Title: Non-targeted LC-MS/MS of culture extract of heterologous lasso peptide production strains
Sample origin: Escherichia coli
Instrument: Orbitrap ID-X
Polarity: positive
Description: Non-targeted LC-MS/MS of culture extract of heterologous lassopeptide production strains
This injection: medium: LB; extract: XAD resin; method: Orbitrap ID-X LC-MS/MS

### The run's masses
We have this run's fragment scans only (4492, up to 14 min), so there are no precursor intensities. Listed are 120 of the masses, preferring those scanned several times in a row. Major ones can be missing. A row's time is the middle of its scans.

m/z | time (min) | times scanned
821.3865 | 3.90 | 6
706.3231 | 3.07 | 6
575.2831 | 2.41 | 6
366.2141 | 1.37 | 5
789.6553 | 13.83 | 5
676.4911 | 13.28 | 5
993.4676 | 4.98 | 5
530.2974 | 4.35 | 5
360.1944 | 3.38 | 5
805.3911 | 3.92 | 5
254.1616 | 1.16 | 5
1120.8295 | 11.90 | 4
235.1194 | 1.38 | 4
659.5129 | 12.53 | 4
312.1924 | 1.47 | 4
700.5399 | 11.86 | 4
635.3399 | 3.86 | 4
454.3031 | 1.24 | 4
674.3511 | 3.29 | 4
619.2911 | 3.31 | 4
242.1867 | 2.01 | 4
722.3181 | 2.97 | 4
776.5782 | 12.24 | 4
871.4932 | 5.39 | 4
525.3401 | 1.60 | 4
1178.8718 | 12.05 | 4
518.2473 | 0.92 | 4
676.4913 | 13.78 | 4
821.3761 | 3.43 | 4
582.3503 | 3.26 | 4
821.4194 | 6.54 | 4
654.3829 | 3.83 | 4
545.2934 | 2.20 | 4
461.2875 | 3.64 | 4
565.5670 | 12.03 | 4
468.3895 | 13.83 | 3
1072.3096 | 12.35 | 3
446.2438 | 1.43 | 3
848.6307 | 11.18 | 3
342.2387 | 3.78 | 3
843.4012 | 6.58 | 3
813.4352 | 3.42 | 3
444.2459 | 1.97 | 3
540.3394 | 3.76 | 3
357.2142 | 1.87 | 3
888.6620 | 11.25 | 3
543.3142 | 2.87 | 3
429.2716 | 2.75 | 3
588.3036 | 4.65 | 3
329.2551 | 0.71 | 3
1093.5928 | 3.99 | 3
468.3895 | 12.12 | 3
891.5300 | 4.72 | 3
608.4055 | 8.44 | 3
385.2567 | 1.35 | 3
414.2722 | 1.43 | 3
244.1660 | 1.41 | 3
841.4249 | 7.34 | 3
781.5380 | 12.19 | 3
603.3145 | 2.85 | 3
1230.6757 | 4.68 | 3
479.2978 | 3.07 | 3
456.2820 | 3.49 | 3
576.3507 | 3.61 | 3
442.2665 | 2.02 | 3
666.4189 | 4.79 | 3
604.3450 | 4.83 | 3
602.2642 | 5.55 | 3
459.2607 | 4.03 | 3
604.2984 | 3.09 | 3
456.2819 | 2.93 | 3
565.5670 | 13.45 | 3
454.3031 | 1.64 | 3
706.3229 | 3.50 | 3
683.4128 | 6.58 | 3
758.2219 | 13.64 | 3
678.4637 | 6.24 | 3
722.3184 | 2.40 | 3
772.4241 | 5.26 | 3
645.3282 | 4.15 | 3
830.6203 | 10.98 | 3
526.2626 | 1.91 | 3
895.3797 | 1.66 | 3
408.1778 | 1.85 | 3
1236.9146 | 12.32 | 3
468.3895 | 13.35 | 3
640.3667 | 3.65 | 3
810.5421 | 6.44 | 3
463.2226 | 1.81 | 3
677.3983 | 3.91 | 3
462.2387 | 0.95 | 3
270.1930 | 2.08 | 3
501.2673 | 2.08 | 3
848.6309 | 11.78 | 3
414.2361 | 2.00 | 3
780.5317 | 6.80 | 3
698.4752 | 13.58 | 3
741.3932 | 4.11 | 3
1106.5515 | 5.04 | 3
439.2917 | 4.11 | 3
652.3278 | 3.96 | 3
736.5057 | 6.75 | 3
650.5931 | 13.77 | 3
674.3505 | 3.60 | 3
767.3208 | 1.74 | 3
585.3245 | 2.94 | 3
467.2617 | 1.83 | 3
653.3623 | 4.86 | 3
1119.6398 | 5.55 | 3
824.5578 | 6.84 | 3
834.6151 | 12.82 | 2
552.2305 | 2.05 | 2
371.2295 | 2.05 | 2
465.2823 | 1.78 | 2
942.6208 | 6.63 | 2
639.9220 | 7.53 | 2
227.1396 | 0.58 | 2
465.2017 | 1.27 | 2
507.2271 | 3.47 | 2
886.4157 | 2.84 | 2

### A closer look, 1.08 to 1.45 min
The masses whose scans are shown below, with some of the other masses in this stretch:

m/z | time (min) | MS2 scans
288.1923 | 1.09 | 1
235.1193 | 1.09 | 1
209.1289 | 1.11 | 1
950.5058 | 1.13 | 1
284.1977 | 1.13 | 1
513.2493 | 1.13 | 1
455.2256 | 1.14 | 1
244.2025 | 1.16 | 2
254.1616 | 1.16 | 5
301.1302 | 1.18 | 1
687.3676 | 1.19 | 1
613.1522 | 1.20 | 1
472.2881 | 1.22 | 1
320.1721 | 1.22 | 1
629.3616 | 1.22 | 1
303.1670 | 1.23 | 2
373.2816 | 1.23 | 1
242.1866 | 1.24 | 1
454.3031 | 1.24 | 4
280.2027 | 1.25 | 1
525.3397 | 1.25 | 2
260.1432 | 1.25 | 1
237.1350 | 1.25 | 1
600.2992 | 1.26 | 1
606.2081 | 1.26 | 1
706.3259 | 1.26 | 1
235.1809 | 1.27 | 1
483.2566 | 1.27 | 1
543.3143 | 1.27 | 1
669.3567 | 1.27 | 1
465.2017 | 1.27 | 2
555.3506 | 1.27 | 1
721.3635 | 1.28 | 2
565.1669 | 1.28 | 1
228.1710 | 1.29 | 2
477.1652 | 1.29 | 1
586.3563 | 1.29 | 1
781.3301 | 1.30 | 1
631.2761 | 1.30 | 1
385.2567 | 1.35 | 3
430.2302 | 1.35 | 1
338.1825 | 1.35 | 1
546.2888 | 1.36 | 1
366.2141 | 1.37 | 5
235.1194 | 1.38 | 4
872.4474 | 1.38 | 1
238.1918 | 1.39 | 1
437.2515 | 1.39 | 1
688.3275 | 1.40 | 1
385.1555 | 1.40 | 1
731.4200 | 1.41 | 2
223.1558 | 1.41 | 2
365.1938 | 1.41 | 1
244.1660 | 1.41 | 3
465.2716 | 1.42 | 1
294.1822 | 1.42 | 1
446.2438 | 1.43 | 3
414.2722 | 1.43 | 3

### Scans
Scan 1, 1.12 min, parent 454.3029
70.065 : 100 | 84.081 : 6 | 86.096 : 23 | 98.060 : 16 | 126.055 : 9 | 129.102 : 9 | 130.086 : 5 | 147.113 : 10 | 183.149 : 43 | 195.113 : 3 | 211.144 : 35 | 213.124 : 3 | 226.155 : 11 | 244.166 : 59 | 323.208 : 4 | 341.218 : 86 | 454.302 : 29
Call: C22H40N5O5+; most likely C22H39N5O5 as [M+H]+. No structure assigned. Confidence 0.99. Likely class: Polypeptides.
Fragment ions: 70.065 C4H8N+; 84.081 C5H10N+; 86.096 C5H12N+; 98.060 C5H8NO+; 126.055 C6H8NO2+; 129.102 C6H13N2O+; 130.086 C6H12NO2+; 147.113 C6H15N2O2+; 183.149 C10H19N2O+; 211.144 C11H19N2O2+; 226.155 C11H20N3O2+; 244.166 C11H22N3O3+; 323.208 C16H27N4O3+; 341.218 C16H29N4O4+; 454.302 C22H40N5O5+ (precursor)
Structure candidates for C22H39N5O5 [M+H]+, most likely first: CCC(C)C(N)C(=O)N1CCCC1C(=O)N1CCCC1C(=O)NC(CCCCN)C(=O)O (in silico) (20%); something else (80%)

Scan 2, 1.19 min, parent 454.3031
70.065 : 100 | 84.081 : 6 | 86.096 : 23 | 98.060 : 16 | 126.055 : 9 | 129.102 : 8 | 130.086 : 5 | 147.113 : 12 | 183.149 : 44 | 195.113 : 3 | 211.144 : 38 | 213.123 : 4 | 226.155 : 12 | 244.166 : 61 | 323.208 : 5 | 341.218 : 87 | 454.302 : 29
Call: C22H40N5O5+; most likely C22H39N5O5 as [M+H]+. No structure assigned. Confidence 0.99. Likely class: Polypeptides.
Fragment ions: 70.065 C4H8N+; 84.081 C5H10N+; 86.096 C5H12N+; 98.060 C5H8NO+; 126.055 C6H8NO2+; 129.102 C6H13N2O+; 130.086 C6H12NO2+; 147.113 C6H15N2O2+; 183.149 C10H19N2O+; 211.144 C11H19N2O2+; 226.155 C11H20N3O2+; 244.166 C11H22N3O3+; 323.208 C16H27N4O3+; 341.218 C16H29N4O4+; 454.302 C22H40N5O5+ (precursor)
Structure candidates for C22H39N5O5 [M+H]+, most likely first: CCC(C)C(N)C(=O)N1CCCC1C(=O)N1CCCC1C(=O)NC(CCCCN)C(=O)O (in silico) (20%); something else (80%)

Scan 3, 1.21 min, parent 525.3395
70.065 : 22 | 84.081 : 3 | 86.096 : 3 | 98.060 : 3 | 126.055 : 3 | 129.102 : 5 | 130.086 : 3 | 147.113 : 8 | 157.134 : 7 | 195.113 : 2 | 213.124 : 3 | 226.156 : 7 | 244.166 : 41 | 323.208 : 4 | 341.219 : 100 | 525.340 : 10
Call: C25H45N6O6+; most likely C25H44N6O6 as [M+H]+. No structure assigned. Confidence 0.99. Likely class: Polypeptides.
Fragment ions: 70.065 C4H8N+; 129.102 C6H13N2O+; 147.113 C6H15N2O2+; 157.134 C8H17N2O+; 226.156 C11H20N3O2+; 244.166 C11H22N3O3+; 323.208 C16H27N4O3+; 341.219 C16H29N4O4+; 525.340 C25H45N6O6+ (precursor)
Structure candidates for C25H44N6O6 [M+H]+, most likely first: CCC(C)C(NC(=O)C(C)N)C(=O)N1CCCC1C(=O)N1CCCC1C(=O)NC(CCCCN)C(=O)O (in silico) (15%); CC(C)CC(NC(=O)C(C)N)C(=O)N1CCCC1C(=O)N1CCCC1C(=O)NC(CCCCN)C(=O)O (in silico) (9%); something else (76%)

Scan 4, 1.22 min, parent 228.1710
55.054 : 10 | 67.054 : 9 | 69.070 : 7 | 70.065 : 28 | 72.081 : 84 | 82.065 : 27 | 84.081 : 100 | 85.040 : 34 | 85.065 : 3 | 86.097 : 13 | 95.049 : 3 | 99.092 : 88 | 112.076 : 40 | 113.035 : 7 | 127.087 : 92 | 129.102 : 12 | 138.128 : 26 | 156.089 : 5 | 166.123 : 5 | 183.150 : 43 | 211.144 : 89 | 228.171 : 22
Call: Ion formula C11H22N3O2+; adduct and structure open. Confidence 0.97. Likely class: Carboxylic acids and derivatives.
Fragment ions: 55.054 C4H7+; 67.054 C5H7+; 69.070 C5H9+; 70.065 C4H8N+; 72.081 C4H10N+; 82.065 C5H8N+; 84.081 C5H10N+; 85.040 C3H5N2O+; 86.097 C5H12N+; 99.092 C5H11N2+; 112.076 C6H10NO+; 113.035 C4H5N2O2+; 127.087 C6H11N2O+; 129.102 C6H13N2O+ loss of C5H9NO; 138.128 C9H16N+ loss of C2H6N2O2; 166.123 C10H16NO+ loss of CH6N2O; 183.150 C10H19N2O+ loss of CH3NO; 211.144 C11H19N2O2+ loss of NH3; 228.171 C11H22N3O2+ (precursor)
Structure candidates for C11H21N3O2 [M+H]+, most likely first: 3-(4-aminobutyl)-6-propan-2-ylpiperazine-2,5-dione, CC(C)C1NC(=O)C(CCCCN)NC1=O (in silico) (10%); something else (90%)

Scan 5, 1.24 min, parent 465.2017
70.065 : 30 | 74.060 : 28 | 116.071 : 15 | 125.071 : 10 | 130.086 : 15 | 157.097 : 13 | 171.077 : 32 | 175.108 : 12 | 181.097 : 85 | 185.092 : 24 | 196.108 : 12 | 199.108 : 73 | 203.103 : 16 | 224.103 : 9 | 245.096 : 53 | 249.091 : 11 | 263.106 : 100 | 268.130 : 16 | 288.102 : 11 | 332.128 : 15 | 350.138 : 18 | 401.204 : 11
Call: C18H33N4O8S+; most likely C18H32N4O8S as [M+H]+. No structure assigned. Confidence 0.98. Likely class: Polypeptides.
Fragment ions: 70.065 C4H8N+; 74.060 C3H8NO+; 116.071 C5H10NO2+; 125.071 C6H9N2O+; 130.086 C6H12NO2+; 157.097 C7H13N2O2+; 171.077 C7H11N2O3+; 175.108 C7H15N2O3+; 181.097 C9H13N2O2+; 185.092 C8H13N2O3+; 196.108 C9H14N3O2+; 199.108 C9H15N2O3+; 203.103 C8H15N2O4+; 224.103 C10H14N3O3+; 263.106 C10H19N2O4S+; 268.130 C12H18N3O4+; 288.102 C11H18N3O4S+; 332.128 C13H22N3O5S+; 350.138 C13H24N3O6S+; 401.204 C17H29N4O7+ loss of CH4OS
Structure candidates for C18H32N4O8S [M+H]+, most likely first: CC(O)C(N)C(=O)NC(C(=O)NC(CCS(C)=O)C(=O)N1CCCC1C(=O)O)C(C)O (in silico) (10%); something else (90%)

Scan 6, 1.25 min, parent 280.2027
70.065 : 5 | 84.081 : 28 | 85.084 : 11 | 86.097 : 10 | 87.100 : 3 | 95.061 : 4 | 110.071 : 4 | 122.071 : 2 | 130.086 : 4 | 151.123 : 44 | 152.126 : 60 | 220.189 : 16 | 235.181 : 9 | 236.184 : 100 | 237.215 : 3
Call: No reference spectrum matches. No confident formula. Small ions: 151.123 C9H15N2+, 86.097 C5H12N+, 84.081 C5H10N+. Possible markers: 84.081 (lysine or pipecolate immonium).

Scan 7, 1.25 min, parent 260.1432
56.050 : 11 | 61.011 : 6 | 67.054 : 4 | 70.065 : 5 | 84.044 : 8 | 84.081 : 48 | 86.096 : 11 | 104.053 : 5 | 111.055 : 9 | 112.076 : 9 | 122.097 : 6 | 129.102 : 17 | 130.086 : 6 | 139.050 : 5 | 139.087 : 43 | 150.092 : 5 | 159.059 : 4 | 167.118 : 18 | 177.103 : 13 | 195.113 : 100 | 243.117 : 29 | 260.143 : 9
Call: C11H22N3O2S+; most likely C11H21N3O2S as [M+H]+. No structure assigned. Confidence 0.86.
Fragment ions: 56.050 C3H6N+; 61.011 C2H5S+; 67.054 C5H7+; 70.065 C4H8N+; 84.044 C4H6NO+; 84.081 C5H10N+; 86.096 C5H12N+; 104.053 C4H10NS+; 111.055 C5H7N2O+; 112.076 C6H10NO+; 122.097 C8H12N+; 129.102 C6H13N2O+; 130.086 C6H12NO2+; 139.050 C6H7N2O2+; 139.087 C7H11N2O+; 150.092 C9H12NO+; 159.059 C6H11N2OS+; 167.118 C9H15N2O+ loss of C2H7NOS; 177.103 C10H13N2O+; 195.113 C10H15N2O2+; 243.117 C11H19N2O2S+ loss of NH3; 260.143 C11H22N3O2S+ (precursor)

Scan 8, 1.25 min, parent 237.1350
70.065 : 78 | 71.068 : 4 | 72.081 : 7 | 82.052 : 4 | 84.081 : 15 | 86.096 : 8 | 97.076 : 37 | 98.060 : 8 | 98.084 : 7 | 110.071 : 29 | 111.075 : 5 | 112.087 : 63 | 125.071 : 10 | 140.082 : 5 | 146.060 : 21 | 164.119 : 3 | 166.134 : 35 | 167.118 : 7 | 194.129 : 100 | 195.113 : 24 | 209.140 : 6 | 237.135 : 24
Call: Best ion formula, uncertain: C11H17N4O2+. Confidence 0.89.
Fragment ions: 70.065 C4H8N+; 72.081 C4H10N+; 84.081 C5H10N+; 86.096 C5H12N+; 97.076 C5H9N2+; 98.060 C5H8NO+; 110.071 C5H8N3+; 112.087 C5H10N3+; 125.071 C6H9N2O+; 140.082 C6H10N3O+ loss of C5H7NO; 146.060 C9H8NO+ loss of C2H9N3O; 166.134 C9H16N3+ loss of C2HNO2; 167.118 C9H15N2O+ loss of C2H2N2O; 194.129 C10H16N3O+ loss of HNCO; 195.113 C10H15N2O2+ loss of CH2N2; 209.140 C10H17N4O+ loss of CO; 237.135 C11H17N4O2+ (precursor)

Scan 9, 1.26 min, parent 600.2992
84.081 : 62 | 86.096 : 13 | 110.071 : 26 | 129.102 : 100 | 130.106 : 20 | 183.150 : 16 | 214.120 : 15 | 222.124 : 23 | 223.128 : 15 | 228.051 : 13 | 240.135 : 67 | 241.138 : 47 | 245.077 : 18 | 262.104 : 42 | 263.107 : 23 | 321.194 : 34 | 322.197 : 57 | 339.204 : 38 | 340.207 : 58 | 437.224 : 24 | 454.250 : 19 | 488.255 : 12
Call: C25H42N7O10+; most likely C25H41N7O10 as [M+H]+. No structure assigned. This scan alone may not settle the call. Confidence 0.89.
Fragment ions: 84.081 C5H10N+; 86.096 C5H12N+; 110.071 C5H8N3+; 129.102 C6H13N2O+; 183.150 C10H19N2O+; 222.124 C11H16N3O2+; 240.135 C11H18N3O3+; 263.107 C18H15O2+; 322.197 C13H28N3O6+; 340.207 C13H30N3O7+; 437.224 C17H33N4O9+; 454.250 C17H36N5O9+
Structure candidates for C25H41N7O10 [M+H]+, most likely first: CC(C)C(NC(=O)C(CCCCN)NC(=O)C1CCC(=O)N1)C(=O)NC(CC(N)=O)C(=O)NC(CCC(=O)O)C(=O)O (in silico) (10%); something else (90%)

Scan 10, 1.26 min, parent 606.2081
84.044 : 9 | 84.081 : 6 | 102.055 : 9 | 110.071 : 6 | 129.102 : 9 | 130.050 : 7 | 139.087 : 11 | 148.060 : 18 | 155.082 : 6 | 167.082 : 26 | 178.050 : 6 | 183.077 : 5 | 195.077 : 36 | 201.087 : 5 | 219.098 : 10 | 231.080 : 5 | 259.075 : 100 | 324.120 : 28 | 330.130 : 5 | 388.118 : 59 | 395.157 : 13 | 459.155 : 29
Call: C23H36N5O12S+; most likely C23H35N5O12S as [M+H]+. No structure assigned. Confidence 0.89. Likely class: Polypeptides.
Fragment ions: 84.044 C4H6NO+; 84.081 C5H10N+; 102.055 C4H8NO2+; 110.071 C5H8N3+; 129.102 C6H13N2O+; 130.050 C5H8NO3+; 139.087 C7H11N2O+; 148.060 C5H10NO4+; 155.082 C7H11N2O2+; 167.082 C8H11N2O2+; 178.050 C9H8NO3+; 183.077 C8H11N2O3+; 195.077 C9H11N2O3+; 201.087 C8H13N2O4+; 219.098 C8H15N2O5+; 324.120 C14H18N3O6+; 395.157 C17H23N4O7+
Structure candidates for C23H35N5O12S [M+H]+, most likely first: CC(NC(=O)C(CCC(=O)O)NC(=O)C(CCS(C)=O)NC(=O)C1CCC(=O)N1)C(=O)NC(CCC(=O)O)C(=O)O (in silico) (21%); something else (79%)

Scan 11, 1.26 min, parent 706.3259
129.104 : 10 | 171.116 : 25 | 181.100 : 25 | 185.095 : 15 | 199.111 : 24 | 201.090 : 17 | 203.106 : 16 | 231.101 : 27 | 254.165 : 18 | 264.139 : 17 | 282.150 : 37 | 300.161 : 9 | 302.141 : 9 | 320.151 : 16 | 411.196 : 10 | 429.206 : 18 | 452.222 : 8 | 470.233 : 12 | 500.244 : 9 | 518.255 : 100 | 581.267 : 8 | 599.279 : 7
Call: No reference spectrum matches. No confident formula.

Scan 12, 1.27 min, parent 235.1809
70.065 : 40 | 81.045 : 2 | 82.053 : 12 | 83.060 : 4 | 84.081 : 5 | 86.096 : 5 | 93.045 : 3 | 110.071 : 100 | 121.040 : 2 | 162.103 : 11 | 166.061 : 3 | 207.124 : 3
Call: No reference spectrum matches. No confident formula. Small ions: 162.103 C9H12N3+, 86.096 C5H12N+, 70.065 C4H8N+. Possible markers: 70.065 (proline immonium).

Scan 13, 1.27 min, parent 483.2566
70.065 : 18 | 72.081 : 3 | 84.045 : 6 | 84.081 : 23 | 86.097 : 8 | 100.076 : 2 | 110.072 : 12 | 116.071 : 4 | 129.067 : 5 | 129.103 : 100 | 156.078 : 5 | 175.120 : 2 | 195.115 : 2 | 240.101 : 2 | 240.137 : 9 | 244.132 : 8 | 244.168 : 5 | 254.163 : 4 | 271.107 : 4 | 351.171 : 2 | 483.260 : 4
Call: C21H35N6O7+; most likely C21H34N6O7 as [M+H]+. No structure assigned. Confidence 0.94.
Fragment ions: 70.065 C4H8N+; 84.045 C4H6NO+; 84.081 C5H10N+; 86.097 C5H12N+; 110.072 C5H8N3+; 129.067 C5H9N2O2+; 129.103 C6H13N2O+; 483.260 C21H35N6O7+ (precursor)
Structure candidates for C21H34N6O7 [M+H]+, most likely first: NCCCCC(NC(=O)C(CCC(N)=O)NC(=O)C1CCC(=O)N1)C(=O)N1CCCC1C(=O)O (in silico) (20%); something else (80%)

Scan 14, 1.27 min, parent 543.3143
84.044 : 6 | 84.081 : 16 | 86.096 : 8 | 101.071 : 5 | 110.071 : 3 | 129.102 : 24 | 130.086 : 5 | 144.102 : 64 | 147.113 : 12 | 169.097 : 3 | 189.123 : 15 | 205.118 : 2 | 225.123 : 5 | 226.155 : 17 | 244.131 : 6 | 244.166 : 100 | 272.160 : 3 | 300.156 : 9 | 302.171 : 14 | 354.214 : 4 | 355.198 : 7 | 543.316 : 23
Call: C24H43N6O8+; most likely C24H42N6O8 as [M+H]+. No structure assigned. Confidence 1.00.
Fragment ions: 84.044 C4H6NO+; 84.081 C5H10N+; 86.096 C5H12N+; 101.071 C4H9N2O+; 129.102 C6H13N2O+; 130.086 C6H12NO2+; 144.102 C7H14NO2+; 147.113 C6H15N2O2+; 189.123 C8H17N2O3+; 225.123 C11H17N2O3+; 226.155 C11H20N3O2+; 244.166 C11H22N3O3+; 300.156 C13H22N3O5+; 302.171 C13H24N3O5+; 355.198 C16H27N4O5+; 543.316 C24H43N6O8+ (precursor)

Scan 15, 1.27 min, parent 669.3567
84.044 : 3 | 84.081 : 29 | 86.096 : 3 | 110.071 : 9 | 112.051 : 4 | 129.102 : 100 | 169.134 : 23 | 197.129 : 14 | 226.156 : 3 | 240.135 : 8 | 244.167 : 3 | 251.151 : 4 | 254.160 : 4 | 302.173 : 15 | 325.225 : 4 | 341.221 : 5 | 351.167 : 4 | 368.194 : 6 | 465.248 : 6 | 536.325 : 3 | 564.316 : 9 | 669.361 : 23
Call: C29H49N8O10+; most likely C29H48N8O10 as [M+H]+. No structure assigned. Confidence 0.95. Likely class: Polypeptides.
Fragment ions: 84.081 C5H10N+; 110.071 C5H8N3+; 129.102 C6H13N2O+; 169.134 C9H17N2O+; 197.129 C10H17N2O2+; 251.151 C12H19N4O2+; 302.173 C14H20N7O+; 341.221 C17H25N8+; 669.361 C29H49N8O10+ (precursor)
Structure candidates for C29H48N8O10 [M+H]+, most likely first: CC(C)C(NC(=O)C1CCCN1C(=O)C(CCCCN)NC(=O)C(CCC(N)=O)NC(=O)C1CCC(=O)N1)C(=O)NC(CO)C(=O)O (in silico) (16%); something else (84%)

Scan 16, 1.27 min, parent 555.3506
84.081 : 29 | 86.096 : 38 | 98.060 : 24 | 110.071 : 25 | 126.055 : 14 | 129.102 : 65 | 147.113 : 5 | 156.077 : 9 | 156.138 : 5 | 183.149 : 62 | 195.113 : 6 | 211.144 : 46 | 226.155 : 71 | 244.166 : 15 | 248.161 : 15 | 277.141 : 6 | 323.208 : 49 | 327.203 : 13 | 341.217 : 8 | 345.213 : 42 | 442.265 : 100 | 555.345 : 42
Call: C26H47N6O7+; most likely C26H46N6O7 as [M+H]+. No structure assigned. Confidence 1.00. Likely class: Polypeptides.
Fragment ions: 84.081 C5H10N+; 86.096 C5H12N+; 98.060 C5H8NO+; 110.071 C5H8N3+; 126.055 C6H8NO2+; 129.102 C6H13N2O+; 147.113 C6H15N2O2+; 156.077 C6H10N3O2+; 156.138 C9H18NO+; 183.149 C10H19N2O+; 195.113 C10H15N2O2+; 211.144 C11H19N2O2+; 226.155 C11H20N3O2+; 244.166 C11H22N3O3+; 248.161 C10H22N3O4+; 277.141 C12H17N6O2+; 327.203 C15H27N4O4+; 341.217 C16H29N4O4+; 345.213 C15H29N4O5+; 442.265 C20H36N5O6+; 555.345 C26H47N6O7+ (precursor)

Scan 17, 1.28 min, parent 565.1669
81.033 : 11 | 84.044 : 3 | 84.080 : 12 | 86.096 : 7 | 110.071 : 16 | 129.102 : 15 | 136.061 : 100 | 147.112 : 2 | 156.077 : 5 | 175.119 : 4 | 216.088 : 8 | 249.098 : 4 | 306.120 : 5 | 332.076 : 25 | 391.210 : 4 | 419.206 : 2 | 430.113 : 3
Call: C20H26N10O8P+; most likely C20H25N10O8P as [M+H]+. No structure assigned. Confidence 0.91. Likely class: Purine nucleotides.
Fragment ions: 81.033 C5H5O+; 84.080 C5H10N+; 86.096 C5H12N+; 110.071 C5H8N3+; 129.102 C6H13N2O+; 136.061 C5H6N5+; 156.077 C6H10N3O2+; 216.088 C10H10N5O+
Structure candidates for C20H25N10O8P [M+H]+, most likely first: dApdA, Nc1ncnc2c1ncn2C1CC(O)C(COP(=O)(O)OC2CC(n3cnc4c(N)ncnc43)OC2CO)O1 (26%); Nc1ncnc2c1ncn2C1CC(O)C(COP(=O)(O)OCC2OC(n3cnc4c(N)ncnc43)CC2O)O1 (19%); something else (55%)

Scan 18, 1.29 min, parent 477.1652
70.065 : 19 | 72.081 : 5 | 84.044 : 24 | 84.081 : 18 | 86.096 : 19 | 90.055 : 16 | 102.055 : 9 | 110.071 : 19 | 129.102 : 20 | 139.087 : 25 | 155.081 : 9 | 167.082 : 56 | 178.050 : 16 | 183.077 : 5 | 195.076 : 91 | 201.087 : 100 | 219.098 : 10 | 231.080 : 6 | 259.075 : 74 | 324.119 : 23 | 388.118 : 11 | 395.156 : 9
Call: C18H29N4O9S+; most likely C18H28N4O9S as [M+H]+. No structure assigned. Confidence 0.81.
Fragment ions: 70.065 C4H8N+; 72.081 C4H10N+; 84.044 C4H6NO+; 84.081 C5H10N+; 86.096 C5H12N+; 90.055 C3H8NO2+; 102.055 C4H8NO2+; 110.071 C5H8N3+; 129.102 C6H13N2O+; 139.087 C7H11N2O+; 155.081 C7H11N2O2+; 167.082 C8H11N2O2+; 178.050 C9H8NO3+; 183.077 C8H11N2O3+; 195.076 C9H11N2O3+; 201.087 C8H13N2O4+; 219.098 C8H15N2O5+; 324.119 C14H18N3O6+; 388.118 C15H22N3O7S+ loss of C3H7NO2; 395.156 C17H23N4O7+
Structure candidates for C18H28N4O9S [M+H]+, most likely first: CC(NC(=O)C(CCC(=O)O)NC(=O)C(CCS(C)=O)NC(=O)C1CCC(=O)N1)C(=O)O (in silico) (10%); something else (90%)

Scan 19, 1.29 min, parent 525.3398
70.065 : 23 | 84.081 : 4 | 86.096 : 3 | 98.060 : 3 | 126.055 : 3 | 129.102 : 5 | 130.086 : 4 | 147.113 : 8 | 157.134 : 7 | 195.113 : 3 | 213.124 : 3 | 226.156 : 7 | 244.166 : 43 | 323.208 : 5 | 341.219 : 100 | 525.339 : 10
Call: C25H45N6O6+; most likely C25H44N6O6 as [M+H]+. No structure assigned. Confidence 0.99. Likely class: Polypeptides.
Fragment ions: 70.065 C4H8N+; 129.102 C6H13N2O+; 147.113 C6H15N2O2+; 157.134 C8H17N2O+; 226.156 C11H20N3O2+; 244.166 C11H22N3O3+; 323.208 C16H27N4O3+; 341.219 C16H29N4O4+; 525.339 C25H45N6O6+ (precursor)
Structure candidates for C25H44N6O6 [M+H]+, most likely first: CCC(C)C(NC(=O)C(C)N)C(=O)N1CCCC1C(=O)N1CCCC1C(=O)NC(CCCCN)C(=O)O (in silico) (15%); CC(C)CC(NC(=O)C(C)N)C(=O)N1CCCC1C(=O)N1CCCC1C(=O)NC(CCCCN)C(=O)O (in silico) (9%); something else (76%)

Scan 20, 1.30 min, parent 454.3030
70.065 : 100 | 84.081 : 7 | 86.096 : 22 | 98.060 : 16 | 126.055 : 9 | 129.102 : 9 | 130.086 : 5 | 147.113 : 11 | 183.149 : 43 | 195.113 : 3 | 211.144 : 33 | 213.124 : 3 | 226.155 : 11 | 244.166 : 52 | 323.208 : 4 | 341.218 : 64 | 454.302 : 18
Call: C22H40N5O5+; most likely C22H39N5O5 as [M+H]+. No structure assigned. Confidence 0.99. Likely class: Polypeptides.
Fragment ions: 70.065 C4H8N+; 84.081 C5H10N+; 86.096 C5H12N+; 98.060 C5H8NO+; 126.055 C6H8NO2+; 129.102 C6H13N2O+; 130.086 C6H12NO2+; 147.113 C6H15N2O2+; 183.149 C10H19N2O+; 211.144 C11H19N2O2+; 226.155 C11H20N3O2+; 244.166 C11H22N3O3+; 341.218 C16H29N4O4+; 454.302 C22H40N5O5+ (precursor)
Structure candidates for C22H39N5O5 [M+H]+, most likely first: CCC(C)C(N)C(=O)N1CCCC1C(=O)N1CCCC1C(=O)NC(CCCCN)C(=O)O (in silico) (20%); something else (80%)

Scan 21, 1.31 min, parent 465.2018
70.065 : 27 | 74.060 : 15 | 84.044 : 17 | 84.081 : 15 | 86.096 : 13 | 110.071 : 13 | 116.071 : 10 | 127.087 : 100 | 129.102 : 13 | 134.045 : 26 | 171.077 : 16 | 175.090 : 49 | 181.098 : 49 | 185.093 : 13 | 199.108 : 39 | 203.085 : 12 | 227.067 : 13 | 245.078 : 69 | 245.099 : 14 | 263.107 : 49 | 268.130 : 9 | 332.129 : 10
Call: C18H33N4O8S+; most likely C18H32N4O8S as [M+H]+. No structure assigned. Confidence 0.92. Likely class: Polypeptides. This scan alone may not settle the call.
Fragment ions: 70.065 C4H8N+; 74.060 C3H8NO+; 84.044 C4H6NO+; 84.081 C5H10N+; 86.096 C5H12N+; 110.071 C5H8N3+; 116.071 C5H10NO2+; 127.087 C6H11N2O+; 129.102 C6H13N2O+; 134.045 C4H8NO4+; 171.077 C7H11N2O3+; 175.090 C7H15N2OS+; 181.098 C9H13N2O2+; 185.093 C8H13N2O3+; 199.108 C9H15N2O3+; 227.067 C9H11N2O5+; 245.078 C9H13N2O6+; 245.099 C15H17OS+; 263.107 C10H19N2O4S+

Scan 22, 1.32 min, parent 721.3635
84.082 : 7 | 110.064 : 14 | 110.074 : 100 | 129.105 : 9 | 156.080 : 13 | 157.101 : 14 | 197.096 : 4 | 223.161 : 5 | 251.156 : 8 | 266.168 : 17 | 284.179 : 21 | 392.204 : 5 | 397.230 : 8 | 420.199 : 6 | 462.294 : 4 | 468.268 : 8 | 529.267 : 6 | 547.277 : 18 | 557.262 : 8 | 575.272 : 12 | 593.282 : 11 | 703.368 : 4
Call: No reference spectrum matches. No confident formula. Small ions: 157.101 C12H13+, 156.080 C11H10N+.

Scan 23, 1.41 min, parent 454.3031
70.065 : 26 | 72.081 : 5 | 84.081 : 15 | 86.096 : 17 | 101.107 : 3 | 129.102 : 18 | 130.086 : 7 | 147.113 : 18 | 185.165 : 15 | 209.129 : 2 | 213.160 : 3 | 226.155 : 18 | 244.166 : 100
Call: Ion formula C22H40N5O5+; adduct and structure open. Confidence 1.00. Likely class: Polypeptides.
Fragment ions: 70.065 C4H8N+; 72.081 C4H10N+; 84.081 C5H10N+; 86.096 C5H12N+; 129.102 C6H13N2O+; 130.086 C6H12NO2+; 147.113 C6H15N2O2+; 185.165 C10H21N2O+; 226.155 C11H20N3O2+; 244.166 C11H22N3O3+

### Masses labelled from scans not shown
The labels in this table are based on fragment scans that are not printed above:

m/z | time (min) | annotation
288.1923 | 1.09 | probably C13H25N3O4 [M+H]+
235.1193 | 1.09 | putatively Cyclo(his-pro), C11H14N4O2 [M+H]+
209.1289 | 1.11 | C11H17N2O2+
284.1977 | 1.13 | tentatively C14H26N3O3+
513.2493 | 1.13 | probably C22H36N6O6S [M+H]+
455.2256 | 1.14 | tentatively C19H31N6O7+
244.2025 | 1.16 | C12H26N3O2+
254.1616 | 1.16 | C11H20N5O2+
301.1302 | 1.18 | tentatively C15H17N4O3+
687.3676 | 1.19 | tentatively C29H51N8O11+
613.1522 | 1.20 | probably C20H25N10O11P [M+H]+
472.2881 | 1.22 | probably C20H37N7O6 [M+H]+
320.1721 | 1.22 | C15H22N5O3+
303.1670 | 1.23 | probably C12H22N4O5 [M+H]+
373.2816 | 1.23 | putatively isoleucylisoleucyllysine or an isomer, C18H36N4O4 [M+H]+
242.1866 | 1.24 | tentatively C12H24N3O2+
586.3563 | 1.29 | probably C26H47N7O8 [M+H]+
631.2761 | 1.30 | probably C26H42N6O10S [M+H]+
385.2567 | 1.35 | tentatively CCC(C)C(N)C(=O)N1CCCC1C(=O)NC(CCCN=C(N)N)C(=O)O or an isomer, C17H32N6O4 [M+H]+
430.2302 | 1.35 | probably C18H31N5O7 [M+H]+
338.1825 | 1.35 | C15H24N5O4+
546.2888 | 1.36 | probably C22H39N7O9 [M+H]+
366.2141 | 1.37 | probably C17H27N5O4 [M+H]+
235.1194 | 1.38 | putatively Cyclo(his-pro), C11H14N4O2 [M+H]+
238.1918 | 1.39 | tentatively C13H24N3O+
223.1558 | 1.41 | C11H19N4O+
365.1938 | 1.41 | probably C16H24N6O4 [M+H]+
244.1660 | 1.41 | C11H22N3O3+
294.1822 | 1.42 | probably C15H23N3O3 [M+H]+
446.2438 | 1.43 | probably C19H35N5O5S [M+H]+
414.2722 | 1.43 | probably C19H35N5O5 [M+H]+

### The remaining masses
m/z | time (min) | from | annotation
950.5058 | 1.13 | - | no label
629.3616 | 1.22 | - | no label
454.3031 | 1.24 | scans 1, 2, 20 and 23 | probably C22H39N5O5 [M+H]+
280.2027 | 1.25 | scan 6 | no label
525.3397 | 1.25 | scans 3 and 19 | probably C25H44N6O6 [M+H]+
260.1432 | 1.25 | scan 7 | probably C11H21N3O2S [M+H]+
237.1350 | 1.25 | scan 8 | tentatively C11H17N4O2+
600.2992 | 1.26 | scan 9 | probably C25H41N7O10 [M+H]+
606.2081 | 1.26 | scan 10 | probably C23H35N5O12S [M+H]+
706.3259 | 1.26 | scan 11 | no label
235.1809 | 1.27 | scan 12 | no label
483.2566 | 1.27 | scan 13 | probably C21H34N6O7 [M+H]+
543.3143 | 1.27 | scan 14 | probably C24H42N6O8 [M+H]+
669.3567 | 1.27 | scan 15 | probably C29H48N8O10 [M+H]+
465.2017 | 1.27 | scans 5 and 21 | probably C18H32N4O8S [M+H]+
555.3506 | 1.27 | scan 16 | probably C26H46N6O7 [M+H]+
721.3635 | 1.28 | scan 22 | no label
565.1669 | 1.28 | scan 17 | probably C20H25N10O8P [M+H]+
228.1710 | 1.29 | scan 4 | C11H22N3O2+
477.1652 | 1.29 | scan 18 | probably C18H28N4O9S [M+H]+
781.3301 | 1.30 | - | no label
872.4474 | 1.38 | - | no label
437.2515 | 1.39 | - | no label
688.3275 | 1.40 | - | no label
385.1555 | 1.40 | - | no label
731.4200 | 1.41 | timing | probably [2M+H]+ of the molecule that gives 366.2141 (C17H27N5O4)
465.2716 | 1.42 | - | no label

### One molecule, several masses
- At 1.37 min, 2 masses probably come from one molecule, C17H27N5O4: 366.2141 [M+H]+ and 731.4200 [2M+H]+.